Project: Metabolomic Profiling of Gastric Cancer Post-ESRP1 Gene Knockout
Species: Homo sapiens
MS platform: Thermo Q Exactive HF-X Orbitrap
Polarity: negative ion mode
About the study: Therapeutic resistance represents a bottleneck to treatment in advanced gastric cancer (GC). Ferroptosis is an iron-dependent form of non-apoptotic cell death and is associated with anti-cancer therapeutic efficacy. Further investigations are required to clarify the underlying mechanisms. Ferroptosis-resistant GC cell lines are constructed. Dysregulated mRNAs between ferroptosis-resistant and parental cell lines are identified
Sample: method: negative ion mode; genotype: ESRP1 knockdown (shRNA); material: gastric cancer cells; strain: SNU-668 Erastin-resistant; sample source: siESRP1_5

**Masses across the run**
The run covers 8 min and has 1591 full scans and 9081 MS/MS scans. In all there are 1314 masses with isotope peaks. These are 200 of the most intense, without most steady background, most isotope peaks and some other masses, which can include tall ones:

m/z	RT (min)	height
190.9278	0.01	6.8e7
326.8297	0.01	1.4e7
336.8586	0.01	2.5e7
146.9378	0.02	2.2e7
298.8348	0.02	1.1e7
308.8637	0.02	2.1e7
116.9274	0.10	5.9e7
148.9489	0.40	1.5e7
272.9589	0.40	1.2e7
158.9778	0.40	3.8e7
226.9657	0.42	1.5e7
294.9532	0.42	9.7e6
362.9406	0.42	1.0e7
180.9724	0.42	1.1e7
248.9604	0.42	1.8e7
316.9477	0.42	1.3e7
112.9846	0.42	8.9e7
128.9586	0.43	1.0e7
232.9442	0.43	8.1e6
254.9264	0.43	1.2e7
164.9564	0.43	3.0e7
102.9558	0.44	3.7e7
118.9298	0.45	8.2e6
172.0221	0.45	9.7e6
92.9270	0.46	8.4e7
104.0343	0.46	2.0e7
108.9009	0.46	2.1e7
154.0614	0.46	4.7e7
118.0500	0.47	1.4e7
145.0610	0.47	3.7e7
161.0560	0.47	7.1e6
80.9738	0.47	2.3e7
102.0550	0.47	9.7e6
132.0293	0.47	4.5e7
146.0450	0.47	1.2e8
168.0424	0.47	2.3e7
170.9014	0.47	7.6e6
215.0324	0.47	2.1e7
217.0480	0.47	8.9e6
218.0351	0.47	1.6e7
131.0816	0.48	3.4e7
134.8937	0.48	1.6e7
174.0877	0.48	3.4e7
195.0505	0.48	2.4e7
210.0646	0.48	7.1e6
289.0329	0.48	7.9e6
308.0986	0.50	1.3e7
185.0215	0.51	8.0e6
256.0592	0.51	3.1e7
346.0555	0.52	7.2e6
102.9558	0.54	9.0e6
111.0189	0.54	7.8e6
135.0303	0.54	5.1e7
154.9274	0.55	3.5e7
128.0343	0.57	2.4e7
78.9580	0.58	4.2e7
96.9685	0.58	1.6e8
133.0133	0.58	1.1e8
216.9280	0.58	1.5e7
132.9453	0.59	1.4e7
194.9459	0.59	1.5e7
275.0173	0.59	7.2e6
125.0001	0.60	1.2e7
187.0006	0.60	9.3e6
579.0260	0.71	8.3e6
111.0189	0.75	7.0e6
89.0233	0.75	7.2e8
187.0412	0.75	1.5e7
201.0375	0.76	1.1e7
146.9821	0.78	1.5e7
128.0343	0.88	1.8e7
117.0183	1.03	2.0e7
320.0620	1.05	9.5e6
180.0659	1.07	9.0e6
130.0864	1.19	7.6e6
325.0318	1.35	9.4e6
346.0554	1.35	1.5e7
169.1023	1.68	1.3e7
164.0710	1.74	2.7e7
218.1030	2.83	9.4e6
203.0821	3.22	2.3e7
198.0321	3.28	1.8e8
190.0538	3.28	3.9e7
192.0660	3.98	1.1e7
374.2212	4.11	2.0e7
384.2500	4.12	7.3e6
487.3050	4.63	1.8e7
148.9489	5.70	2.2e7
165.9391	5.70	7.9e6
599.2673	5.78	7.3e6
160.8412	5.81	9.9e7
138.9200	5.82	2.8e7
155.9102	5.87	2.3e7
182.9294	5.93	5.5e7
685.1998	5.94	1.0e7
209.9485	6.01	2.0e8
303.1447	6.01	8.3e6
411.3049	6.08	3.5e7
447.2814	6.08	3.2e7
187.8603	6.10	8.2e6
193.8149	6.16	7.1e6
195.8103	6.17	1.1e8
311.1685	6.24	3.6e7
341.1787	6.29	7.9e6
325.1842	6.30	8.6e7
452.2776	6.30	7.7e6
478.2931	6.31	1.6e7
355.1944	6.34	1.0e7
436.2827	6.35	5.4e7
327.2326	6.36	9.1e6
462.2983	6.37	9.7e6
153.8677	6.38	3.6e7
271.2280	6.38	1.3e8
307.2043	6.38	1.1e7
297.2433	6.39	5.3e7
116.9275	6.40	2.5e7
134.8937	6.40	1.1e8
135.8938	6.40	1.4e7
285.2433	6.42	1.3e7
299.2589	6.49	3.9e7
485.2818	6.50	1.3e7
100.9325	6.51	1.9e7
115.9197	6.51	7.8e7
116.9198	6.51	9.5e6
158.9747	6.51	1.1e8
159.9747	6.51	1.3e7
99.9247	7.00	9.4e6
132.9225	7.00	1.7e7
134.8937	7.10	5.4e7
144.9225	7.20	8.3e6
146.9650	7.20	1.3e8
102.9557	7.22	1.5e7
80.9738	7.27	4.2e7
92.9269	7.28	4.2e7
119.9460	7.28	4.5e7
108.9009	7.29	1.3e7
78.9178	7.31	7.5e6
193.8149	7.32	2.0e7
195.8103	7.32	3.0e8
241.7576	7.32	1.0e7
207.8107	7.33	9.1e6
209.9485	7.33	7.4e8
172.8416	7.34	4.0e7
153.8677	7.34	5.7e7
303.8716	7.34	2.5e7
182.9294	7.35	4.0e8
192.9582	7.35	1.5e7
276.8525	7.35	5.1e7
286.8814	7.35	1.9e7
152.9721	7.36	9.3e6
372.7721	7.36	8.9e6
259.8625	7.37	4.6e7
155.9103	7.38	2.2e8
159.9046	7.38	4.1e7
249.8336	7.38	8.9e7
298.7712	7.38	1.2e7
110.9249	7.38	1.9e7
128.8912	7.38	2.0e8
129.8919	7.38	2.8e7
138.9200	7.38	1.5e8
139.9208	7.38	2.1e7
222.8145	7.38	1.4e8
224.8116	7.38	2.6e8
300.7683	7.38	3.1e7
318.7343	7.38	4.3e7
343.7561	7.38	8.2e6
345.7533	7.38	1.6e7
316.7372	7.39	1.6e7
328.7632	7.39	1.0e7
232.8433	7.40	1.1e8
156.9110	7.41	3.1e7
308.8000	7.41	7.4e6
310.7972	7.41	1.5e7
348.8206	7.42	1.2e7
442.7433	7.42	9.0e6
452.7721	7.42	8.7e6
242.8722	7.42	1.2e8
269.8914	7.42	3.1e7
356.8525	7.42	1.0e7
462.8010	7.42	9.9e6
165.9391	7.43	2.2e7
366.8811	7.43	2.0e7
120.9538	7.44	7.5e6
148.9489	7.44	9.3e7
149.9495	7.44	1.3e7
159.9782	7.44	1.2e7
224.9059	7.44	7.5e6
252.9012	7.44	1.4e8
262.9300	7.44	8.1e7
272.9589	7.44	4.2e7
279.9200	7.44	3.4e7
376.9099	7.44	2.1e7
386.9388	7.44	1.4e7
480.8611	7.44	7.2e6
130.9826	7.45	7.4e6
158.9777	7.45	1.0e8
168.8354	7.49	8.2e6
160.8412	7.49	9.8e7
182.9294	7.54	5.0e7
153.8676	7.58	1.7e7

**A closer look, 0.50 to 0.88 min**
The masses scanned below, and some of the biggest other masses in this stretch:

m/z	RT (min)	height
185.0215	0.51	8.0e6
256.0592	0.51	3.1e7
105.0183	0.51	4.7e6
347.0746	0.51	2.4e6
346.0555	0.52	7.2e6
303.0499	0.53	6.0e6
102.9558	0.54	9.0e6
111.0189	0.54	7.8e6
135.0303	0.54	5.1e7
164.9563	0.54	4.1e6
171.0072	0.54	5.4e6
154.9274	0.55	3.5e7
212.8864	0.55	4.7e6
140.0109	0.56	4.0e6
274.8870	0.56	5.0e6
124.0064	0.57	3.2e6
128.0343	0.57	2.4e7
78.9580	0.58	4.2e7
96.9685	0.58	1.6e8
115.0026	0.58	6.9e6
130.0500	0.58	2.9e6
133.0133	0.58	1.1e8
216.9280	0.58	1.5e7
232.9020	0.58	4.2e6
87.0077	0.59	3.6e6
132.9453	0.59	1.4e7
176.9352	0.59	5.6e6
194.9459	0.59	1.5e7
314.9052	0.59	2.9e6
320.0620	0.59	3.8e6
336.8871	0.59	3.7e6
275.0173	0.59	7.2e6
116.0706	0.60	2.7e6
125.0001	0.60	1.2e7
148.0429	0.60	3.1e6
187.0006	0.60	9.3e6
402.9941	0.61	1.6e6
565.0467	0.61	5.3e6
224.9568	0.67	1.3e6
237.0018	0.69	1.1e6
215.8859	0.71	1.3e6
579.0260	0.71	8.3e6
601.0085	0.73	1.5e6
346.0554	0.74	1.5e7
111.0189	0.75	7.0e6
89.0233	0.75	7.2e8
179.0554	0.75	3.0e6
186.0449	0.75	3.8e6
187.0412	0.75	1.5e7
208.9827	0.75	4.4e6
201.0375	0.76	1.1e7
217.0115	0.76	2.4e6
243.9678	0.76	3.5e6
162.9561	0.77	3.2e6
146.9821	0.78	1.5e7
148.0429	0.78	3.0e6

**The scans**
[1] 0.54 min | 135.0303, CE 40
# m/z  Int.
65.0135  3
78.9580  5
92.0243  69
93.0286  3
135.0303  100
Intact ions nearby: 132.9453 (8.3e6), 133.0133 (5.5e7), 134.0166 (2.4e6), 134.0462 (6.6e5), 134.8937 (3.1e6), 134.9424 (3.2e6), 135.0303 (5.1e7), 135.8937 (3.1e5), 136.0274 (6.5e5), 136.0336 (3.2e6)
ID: Ion formula C5H3N4O-; adduct and structure open.
Peaks:
- m/z 135.0303 precursor
- m/z 92.0243 C4H2N3-
- m/z 65.0135 C3HN2-

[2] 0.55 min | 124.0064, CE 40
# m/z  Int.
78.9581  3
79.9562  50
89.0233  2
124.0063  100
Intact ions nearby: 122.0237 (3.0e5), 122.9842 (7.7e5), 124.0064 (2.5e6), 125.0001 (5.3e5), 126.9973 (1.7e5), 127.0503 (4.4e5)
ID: Ion C2H6NO3S-, likely [M-H]- of C2H7NO3S; structure open.
Possible structures for C2H7NO3S [M-H]- (probability):
- 21% Taurine, NCCS(=O)(=O)O
- 79% other

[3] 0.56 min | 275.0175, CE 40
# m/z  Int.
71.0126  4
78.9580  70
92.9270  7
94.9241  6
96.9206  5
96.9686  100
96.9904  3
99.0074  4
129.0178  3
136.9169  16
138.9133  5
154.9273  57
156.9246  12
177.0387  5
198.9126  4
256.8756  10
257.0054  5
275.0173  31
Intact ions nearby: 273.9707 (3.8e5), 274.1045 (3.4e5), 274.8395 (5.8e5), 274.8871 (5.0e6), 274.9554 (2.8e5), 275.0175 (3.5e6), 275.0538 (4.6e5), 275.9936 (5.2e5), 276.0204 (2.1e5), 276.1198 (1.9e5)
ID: Ion formula C6H12O10P-; adduct and structure open. Class: Organooxygen compounds.
Peaks:
- m/z 275.0173 precursor
- m/z 257.0054 C6H10O9P-
- m/z 177.0387 C6H9O6-
- m/z 96.9686 H2O4P-
- m/z 78.9580 O3P-

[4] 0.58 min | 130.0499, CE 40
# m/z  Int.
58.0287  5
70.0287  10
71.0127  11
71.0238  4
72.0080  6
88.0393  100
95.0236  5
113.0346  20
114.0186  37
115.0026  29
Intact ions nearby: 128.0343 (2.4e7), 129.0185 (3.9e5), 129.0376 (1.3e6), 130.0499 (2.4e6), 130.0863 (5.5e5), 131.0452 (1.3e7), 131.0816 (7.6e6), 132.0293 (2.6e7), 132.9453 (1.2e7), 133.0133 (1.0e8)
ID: Ion formula C5H8NO3-; adduct and structure open.
Peaks:
- m/z 114.0186 C4H4NO3-
- m/z 88.0393 C3H6NO2-
- m/z 72.0080 C2H2NO2-
- m/z 71.0127 C3H3O2-
- m/z 70.0287 C3H4NO-
- m/z 58.0287 C2H4NO-

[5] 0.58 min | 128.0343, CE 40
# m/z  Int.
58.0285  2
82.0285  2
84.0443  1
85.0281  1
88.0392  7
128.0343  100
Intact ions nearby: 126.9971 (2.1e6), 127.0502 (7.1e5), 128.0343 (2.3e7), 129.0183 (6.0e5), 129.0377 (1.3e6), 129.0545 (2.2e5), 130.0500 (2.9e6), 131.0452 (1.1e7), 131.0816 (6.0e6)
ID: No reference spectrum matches. Formula: undetermined. Mass differences fit HNCO to 85.0281, CH2O2 to 82.0285.

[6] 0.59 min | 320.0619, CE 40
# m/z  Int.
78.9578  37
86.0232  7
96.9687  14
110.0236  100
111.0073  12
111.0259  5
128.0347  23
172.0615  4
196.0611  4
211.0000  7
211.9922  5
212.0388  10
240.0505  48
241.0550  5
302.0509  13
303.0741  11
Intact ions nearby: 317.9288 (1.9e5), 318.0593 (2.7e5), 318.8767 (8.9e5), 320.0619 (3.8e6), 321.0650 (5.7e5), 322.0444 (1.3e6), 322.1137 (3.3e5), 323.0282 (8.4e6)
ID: Ion formula probably C11H14NO10-.
Possible structures for C11H15NO10 [M-H]- (probability):
- 35% O=C(O)CCC(NC(=O)C(O)(CC(=O)O)CC(=O)O)C(=O)O
- 21% O=C(O)CCC(NC(=O)CC(O)(CC(=O)O)C(=O)O)C(=O)O
- 44% other
Peaks:
- m/z 302.0509 C11H12NO9-
- m/z 240.0505 C10H10NO6-
- m/z 196.0611 C9H10NO4-
- m/z 128.0347 C5H6NO3-
- m/z 111.0073 C5H3O3-
- m/z 110.0236 C5H4NO2-
- m/z 86.0232 C3H4NO2-

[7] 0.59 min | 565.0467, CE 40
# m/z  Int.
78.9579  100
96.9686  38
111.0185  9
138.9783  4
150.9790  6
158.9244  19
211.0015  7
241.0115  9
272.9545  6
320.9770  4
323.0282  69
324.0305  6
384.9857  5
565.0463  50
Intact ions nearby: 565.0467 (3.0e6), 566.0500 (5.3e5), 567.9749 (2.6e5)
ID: Neutral formula C15H24N2O17P2 ([M-H]-); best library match Uridine diphosphate glucose, SMILES O=c1ccn(C2OC(COP(=O)(O)OP(=O)(O)OC3OC(CO)C(O)C(O)C3O)C(O)C2O)c(=O)[nH]1. Regioisomers cannot be ruled out by MS2.
Peaks:
- m/z 565.0463 precursor
- m/z 384.9857 C14H11O9P2-
- m/z 323.0282 C7H17O10P2-
- m/z 320.9770 C6H11O11P2-
- m/z 150.9790 C3H4O5P-
- m/z 111.0185 C4H3N2O2-
- m/z 96.9686 H2O4P-
- m/z 78.9579 O3P-

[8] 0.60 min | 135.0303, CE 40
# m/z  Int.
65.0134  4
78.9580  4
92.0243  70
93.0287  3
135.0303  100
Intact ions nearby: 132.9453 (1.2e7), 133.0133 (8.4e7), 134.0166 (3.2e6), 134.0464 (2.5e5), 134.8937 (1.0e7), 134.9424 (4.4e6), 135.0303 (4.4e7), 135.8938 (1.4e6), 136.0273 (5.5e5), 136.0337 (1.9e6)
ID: Ion formula C5H3N4O-; adduct and structure open. Class: Imidazopyrimidines.
Peaks:
- m/z 135.0303 precursor
- m/z 92.0243 C4H2N3-
- m/z 65.0134 C3HN2-

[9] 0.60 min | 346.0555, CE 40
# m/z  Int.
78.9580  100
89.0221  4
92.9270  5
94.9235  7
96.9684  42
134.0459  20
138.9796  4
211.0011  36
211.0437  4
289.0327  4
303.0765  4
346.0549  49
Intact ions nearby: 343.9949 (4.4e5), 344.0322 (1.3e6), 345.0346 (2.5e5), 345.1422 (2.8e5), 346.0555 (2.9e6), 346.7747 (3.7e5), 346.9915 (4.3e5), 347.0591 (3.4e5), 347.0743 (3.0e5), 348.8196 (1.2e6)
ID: Ion formula C10H13N5O7P-; adduct and structure open.
Peaks:
- m/z 346.0549 precursor
- m/z 289.0327 C8H10N4O6P-
- m/z 211.0011 C6H4N4O3P-
- m/z 138.9796 C2H4O5P-
- m/z 96.9684 H2O4P-
- m/z 78.9580 O3P-

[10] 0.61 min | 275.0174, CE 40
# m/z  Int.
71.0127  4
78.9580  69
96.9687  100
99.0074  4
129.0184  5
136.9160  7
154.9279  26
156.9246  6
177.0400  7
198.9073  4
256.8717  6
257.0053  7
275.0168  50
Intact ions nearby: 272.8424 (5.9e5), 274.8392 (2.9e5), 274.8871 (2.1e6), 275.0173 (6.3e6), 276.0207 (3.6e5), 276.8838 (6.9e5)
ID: [M-H]- of 6-phosphogluconic acid (C6H13O10P); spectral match. O=C(O)C(O)C(O)C(O)C(O)COP(=O)(O)O Stereochemistry is not determined.
Peaks:
- m/z 275.0168 precursor
- m/z 257.0053 C6H10O9P-
- m/z 177.0400 C6H9O6- (*CC(O)C(O)C(O)C(O)C(=O)O)
- m/z 129.0184 C5H5O4-
- m/z 99.0074 C4H3O3-
- m/z 96.9687 H2O4P- dihydrogen phosphate
- m/z 78.9580 O3P- metaphosphate
- m/z 71.0127 C3H3O2-

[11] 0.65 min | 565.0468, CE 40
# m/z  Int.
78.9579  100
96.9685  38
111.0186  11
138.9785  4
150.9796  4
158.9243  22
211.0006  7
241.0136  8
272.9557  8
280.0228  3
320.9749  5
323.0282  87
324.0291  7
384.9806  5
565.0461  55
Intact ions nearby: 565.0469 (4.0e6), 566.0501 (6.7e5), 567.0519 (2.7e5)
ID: Level 2: Uridine diphosphate glucose | C15H24N2O17P2 | [M-H]- | O=c1ccn(C2OC(COP(=O)(O)OP(=O)(O)OC3OC(CO)C(O)C(O)C3O)C(O)C2O)c(=O)[nH]1 A positional isomer or stereoisomer could give the same spectrum.
Peaks:
- m/z 565.0461 precursor
- m/z 384.9806 C9H11N2O11P2-
- m/z 323.0282 C7H17O10P2-
- m/z 320.9749 C8H6N2O10P-
- m/z 211.0006 C5H8O7P-
- m/z 150.9796 C3H4O5P-
- m/z 138.9785 C2H4O5P-
- m/z 111.0186 C4H3N2O2-
- m/z 96.9685 H2O4P-
- m/z 78.9579 O3P-

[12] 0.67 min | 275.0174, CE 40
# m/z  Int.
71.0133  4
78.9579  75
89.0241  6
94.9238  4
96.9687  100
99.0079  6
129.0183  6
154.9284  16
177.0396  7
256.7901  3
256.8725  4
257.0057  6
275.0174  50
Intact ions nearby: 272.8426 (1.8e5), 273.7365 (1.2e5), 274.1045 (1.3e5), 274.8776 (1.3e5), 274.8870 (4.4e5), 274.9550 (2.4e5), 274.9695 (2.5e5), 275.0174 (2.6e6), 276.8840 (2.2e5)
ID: 6-phosphogluconic acid, C6H13O10P, [M-H]-, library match (level 2). SMILES O=C(O)C(O)C(O)C(O)C(O)COP(=O)(O)O Regioisomers cannot be ruled out by MS2.
Peaks:
- m/z 275.0174 precursor
- m/z 257.0057 C6H10O9P-
- m/z 177.0396 C6H9O6- (*CC(O)C(O)C(O)C(O)C(=O)O)
- m/z 129.0183 C5H5O4-
- m/z 99.0079 C4H3O3-
- m/z 96.9687 H2O4P- dihydrogen phosphate
- m/z 78.9579 O3P- metaphosphate
- m/z 71.0133 C3H3O2-

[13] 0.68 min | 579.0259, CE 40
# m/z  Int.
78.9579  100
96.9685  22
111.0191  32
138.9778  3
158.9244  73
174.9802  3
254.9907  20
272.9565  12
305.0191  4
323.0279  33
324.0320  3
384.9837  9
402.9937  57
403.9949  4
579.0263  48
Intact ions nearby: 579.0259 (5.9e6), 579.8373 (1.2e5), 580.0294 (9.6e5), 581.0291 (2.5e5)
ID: Ion formula C15H21N2O18P2-; adduct and structure open. Class: Pyrimidine nucleotides.
Peaks:
- m/z 579.0263 precursor
- m/z 402.9937 C9H13N2O12P2-
- m/z 323.0279 C7H17O10P2-
- m/z 305.0191 C14H10O6P-
- m/z 111.0191 C4H3N2O2-
- m/z 96.9685 H2O4P-
- m/z 78.9579 O3P-

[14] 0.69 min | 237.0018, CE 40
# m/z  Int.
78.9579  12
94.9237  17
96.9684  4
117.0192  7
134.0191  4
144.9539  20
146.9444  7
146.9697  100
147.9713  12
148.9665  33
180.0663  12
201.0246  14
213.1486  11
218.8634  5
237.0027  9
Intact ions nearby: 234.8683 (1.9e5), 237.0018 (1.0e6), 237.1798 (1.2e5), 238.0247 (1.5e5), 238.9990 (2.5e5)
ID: Likely inorganic or metal-containing ion.

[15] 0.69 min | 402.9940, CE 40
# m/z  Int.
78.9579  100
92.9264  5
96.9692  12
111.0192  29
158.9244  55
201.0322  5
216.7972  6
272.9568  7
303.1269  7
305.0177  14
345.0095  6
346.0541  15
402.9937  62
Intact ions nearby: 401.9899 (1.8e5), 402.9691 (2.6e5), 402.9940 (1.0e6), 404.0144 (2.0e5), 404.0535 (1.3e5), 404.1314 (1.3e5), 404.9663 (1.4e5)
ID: Ion formula C9H13N2O12P2-; adduct and structure open.
Peaks:
- m/z 402.9937 precursor
- m/z 111.0192 C4H3N2O2-
- m/z 96.9692 H2O4P-
- m/z 78.9579 O3P-

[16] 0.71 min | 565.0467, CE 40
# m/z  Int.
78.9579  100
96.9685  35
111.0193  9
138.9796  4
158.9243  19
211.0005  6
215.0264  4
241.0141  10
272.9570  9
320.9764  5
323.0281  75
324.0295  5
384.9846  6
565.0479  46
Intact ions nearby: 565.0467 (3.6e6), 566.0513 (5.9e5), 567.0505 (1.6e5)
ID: Neutral formula C15H24N2O17P2 ([M-H]-); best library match Uridine diphosphate glucose, SMILES O=c1ccn(C2OC(COP(=O)(O)OP(=O)(O)OC3OC(CO)C(O)C(O)C3O)C(O)C2O)c(=O)[nH]1. No standard was run, so an isomer is possible.
Peaks:
- m/z 565.0479 precursor
- m/z 384.9846 C14H11O9P2-
- m/z 323.0281 C7H17O10P2-
- m/z 320.9764 C6H11O11P2-
- m/z 241.0141 C5H11N2O5P2-
- m/z 211.0005 C5H8O7P-
- m/z 138.9796 C2H4O5P-
- m/z 111.0193 C4H3N2O2-
- m/z 96.9685 H2O4P-
- m/z 78.9579 O3P-

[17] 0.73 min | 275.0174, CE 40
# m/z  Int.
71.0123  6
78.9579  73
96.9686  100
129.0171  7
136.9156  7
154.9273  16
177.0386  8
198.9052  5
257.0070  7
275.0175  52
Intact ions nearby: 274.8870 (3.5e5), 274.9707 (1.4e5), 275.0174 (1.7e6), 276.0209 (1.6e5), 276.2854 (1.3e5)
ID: Neutral formula C6H13O10P ([M-H]-); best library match 6-phosphogluconic acid, SMILES O=C(O)C(O)C(O)C(O)C(O)COP(=O)(O)O. Regioisomers cannot be ruled out by MS2.
Peaks:
- m/z 275.0175 precursor
- m/z 177.0386 C6H9O6- (*CC(O)C(O)C(O)C(O)C(=O)O)
- m/z 96.9686 H2O4P- dihydrogen phosphate
- m/z 78.9579 O3P- metaphosphate

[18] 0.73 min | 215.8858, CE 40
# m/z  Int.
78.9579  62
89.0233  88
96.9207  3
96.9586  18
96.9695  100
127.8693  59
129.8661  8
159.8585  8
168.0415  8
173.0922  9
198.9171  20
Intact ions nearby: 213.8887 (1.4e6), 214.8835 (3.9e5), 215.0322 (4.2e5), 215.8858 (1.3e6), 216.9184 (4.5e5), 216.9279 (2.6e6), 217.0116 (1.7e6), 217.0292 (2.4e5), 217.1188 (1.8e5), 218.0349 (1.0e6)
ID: Likely inorganic or metal-containing ion.

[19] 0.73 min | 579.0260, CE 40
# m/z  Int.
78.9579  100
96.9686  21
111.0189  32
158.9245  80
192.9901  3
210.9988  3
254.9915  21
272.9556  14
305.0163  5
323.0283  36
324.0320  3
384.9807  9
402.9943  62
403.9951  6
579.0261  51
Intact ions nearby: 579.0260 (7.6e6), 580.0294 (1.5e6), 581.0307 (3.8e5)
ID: Ion formula C15H21N2O18P2-; adduct and structure open.
Peaks:
- m/z 579.0261 precursor
- m/z 384.9807 C9H11N2O11P2-
- m/z 323.0283 C7H17O10P2-
- m/z 305.0163 C9H10N2O8P-
- m/z 272.9556 C5H7O9P2-
- m/z 111.0189 C4H3N2O2-
- m/z 96.9686 H2O4P-
- m/z 78.9579 O3P-

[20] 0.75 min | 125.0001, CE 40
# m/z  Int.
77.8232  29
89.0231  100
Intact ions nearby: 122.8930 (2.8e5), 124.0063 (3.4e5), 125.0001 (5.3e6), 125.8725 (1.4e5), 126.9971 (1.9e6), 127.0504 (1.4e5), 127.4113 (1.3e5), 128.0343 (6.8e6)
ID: Likely inorganic or metal-containing ion. A better scan would help confirm this.

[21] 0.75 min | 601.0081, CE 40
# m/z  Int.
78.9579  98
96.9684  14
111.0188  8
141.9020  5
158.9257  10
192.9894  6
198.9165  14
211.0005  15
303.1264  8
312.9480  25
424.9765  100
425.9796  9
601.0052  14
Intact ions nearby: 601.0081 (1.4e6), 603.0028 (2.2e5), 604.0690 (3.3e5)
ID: [M+Na-2H]- of C15H22N2O18P2; probably Uridine 5'-diphosphoglucuronic acid, O=C(O)C1OC(OP(=O)(O)OP(=O)(O)OCC2OC(n3ccc(=O)[nH]c3=O)C(O)C2O)C(O)C(O)C1O or a near isomer. Class: Pyrimidine nucleotides. This ion alone may not settle the call.
Peaks:
- m/z 601.0052 precursor
- m/z 424.9765 C11H11N2O12P2-
- m/z 111.0188 C4H3N2O2-
- m/z 96.9684 H2O4P-
- m/z 78.9579 O3P-

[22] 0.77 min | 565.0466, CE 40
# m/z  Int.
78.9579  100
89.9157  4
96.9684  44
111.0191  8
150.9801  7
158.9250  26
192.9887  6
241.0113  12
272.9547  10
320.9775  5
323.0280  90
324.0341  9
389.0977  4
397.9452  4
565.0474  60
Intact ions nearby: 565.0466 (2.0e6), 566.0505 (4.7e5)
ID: Putatively Uridine diphosphate glucose (C15H24N2O17P2, [M-H]-): O=P(O)(OCC1OC(n2ccc(=O)[nH]c2=O)C(O)C1O)OP(=O)(O)OC1OC(CO)C(O)C(O)C1O Isomers are not excluded.
Peaks:
- m/z 565.0474 precursor
- m/z 323.0280 C7H17O10P2-
- m/z 241.0113 C6H10O8P-
- m/z 192.9887 C5H6O6P-
- m/z 150.9801 C3H4O5P-
- m/z 111.0191 C4H3N2O2-
- m/z 96.9684 H2O4P-
- m/z 78.9579 O3P-

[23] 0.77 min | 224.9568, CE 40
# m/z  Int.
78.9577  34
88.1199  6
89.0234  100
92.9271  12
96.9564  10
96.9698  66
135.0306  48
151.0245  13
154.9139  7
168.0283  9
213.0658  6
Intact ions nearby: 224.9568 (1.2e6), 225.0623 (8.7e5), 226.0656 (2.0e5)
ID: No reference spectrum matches. Formula: undetermined.

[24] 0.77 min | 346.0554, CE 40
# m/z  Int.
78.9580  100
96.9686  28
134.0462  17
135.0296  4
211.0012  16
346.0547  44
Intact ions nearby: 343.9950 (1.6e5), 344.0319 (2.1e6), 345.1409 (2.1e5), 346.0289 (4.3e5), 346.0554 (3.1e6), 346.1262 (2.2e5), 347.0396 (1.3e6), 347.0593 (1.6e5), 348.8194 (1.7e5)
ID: [M-H]-, C10H14N5O7P, Nc1ncnc2c1ncn2C1OC(COP(=O)(O)O)C(O)C1O, adenosine 5'-monophosphate [level 2] The isomer 3'-AMP (Nc1ncnc2c1ncn2C1OC(CO)C(OP(=O)(O)O)C1O) fits about as well.
Peaks:
- m/z 346.0547 precursor
- m/z 211.0012 C6H4N4O3P-
- m/z 134.0462 C5H4N5-
- m/z 96.9686 H2O4P-
- m/z 78.9580 O3P-

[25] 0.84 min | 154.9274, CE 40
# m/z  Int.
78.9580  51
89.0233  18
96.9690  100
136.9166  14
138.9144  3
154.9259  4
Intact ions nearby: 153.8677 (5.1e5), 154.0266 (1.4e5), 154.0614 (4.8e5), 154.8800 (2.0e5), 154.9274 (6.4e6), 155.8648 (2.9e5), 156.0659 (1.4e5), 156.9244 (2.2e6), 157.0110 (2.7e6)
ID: Likely inorganic or metal-containing ion.

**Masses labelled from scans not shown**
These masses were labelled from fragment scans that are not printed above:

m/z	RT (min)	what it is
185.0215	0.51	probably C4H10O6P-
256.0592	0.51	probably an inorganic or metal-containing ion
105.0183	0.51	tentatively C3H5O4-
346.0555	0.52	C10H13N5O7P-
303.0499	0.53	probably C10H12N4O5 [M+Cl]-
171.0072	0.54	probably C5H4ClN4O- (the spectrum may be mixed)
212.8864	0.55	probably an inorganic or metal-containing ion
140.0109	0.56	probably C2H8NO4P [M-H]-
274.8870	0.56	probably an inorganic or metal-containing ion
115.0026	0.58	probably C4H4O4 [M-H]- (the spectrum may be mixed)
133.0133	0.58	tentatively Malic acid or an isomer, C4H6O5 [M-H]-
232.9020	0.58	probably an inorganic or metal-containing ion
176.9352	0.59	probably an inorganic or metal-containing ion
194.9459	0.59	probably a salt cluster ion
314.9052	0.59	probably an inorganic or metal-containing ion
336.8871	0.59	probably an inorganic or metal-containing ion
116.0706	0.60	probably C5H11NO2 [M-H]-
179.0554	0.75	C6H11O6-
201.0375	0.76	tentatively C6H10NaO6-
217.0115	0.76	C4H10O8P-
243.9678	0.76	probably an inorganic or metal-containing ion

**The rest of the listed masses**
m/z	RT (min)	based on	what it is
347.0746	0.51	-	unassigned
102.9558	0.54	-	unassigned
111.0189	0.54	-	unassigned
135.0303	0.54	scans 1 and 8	C5H3N4O-
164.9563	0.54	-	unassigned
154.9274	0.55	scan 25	probably an inorganic or metal-containing ion
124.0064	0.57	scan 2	probably C2H7NO3S [M-H]-
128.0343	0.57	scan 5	unassigned
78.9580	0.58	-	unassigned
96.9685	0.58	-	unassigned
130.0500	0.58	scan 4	C5H8NO3-
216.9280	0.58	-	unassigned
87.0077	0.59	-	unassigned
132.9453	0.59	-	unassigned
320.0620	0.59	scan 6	tentatively C11H14NO10-
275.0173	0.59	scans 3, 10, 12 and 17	putatively 6-phosphogluconic acid, C6H13O10P [M-H]-
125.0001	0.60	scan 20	probably an inorganic or metal-containing ion
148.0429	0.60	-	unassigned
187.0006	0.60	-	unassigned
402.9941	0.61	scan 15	C9H13N2O12P2-
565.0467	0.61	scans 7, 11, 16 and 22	putatively Uridine diphosphate glucose or an isomer, C15H24N2O17P2 [M-H]-
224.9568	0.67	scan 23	unassigned
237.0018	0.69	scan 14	probably an inorganic or metal-containing ion
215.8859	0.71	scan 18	probably an inorganic or metal-containing ion
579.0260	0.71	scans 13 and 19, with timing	probably [M-H]- of the molecule that gives 601.0085 (likely Uridine 5'-diphosphoglucuronic acid or an isomer)
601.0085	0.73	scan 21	likely Uridine 5'-diphosphoglucuronic acid or an isomer, C15H22N2O18P2 [M+Na-2H]-
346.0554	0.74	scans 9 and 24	putatively adenosine 5'-monophosphate or an isomer, C10H14N5O7P [M-H]-
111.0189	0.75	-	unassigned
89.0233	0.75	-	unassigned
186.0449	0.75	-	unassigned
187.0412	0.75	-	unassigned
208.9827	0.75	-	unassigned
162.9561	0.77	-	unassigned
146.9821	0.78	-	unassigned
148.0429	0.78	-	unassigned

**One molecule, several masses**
- At 0.73 min, 2 masses probably come from one molecule, likely Uridine 5'-diphosphoglucuronic acid or an isomer (C15H22N2O18P2): 601.0085 [M+Na-2H]- and 579.0260 [M-H]-.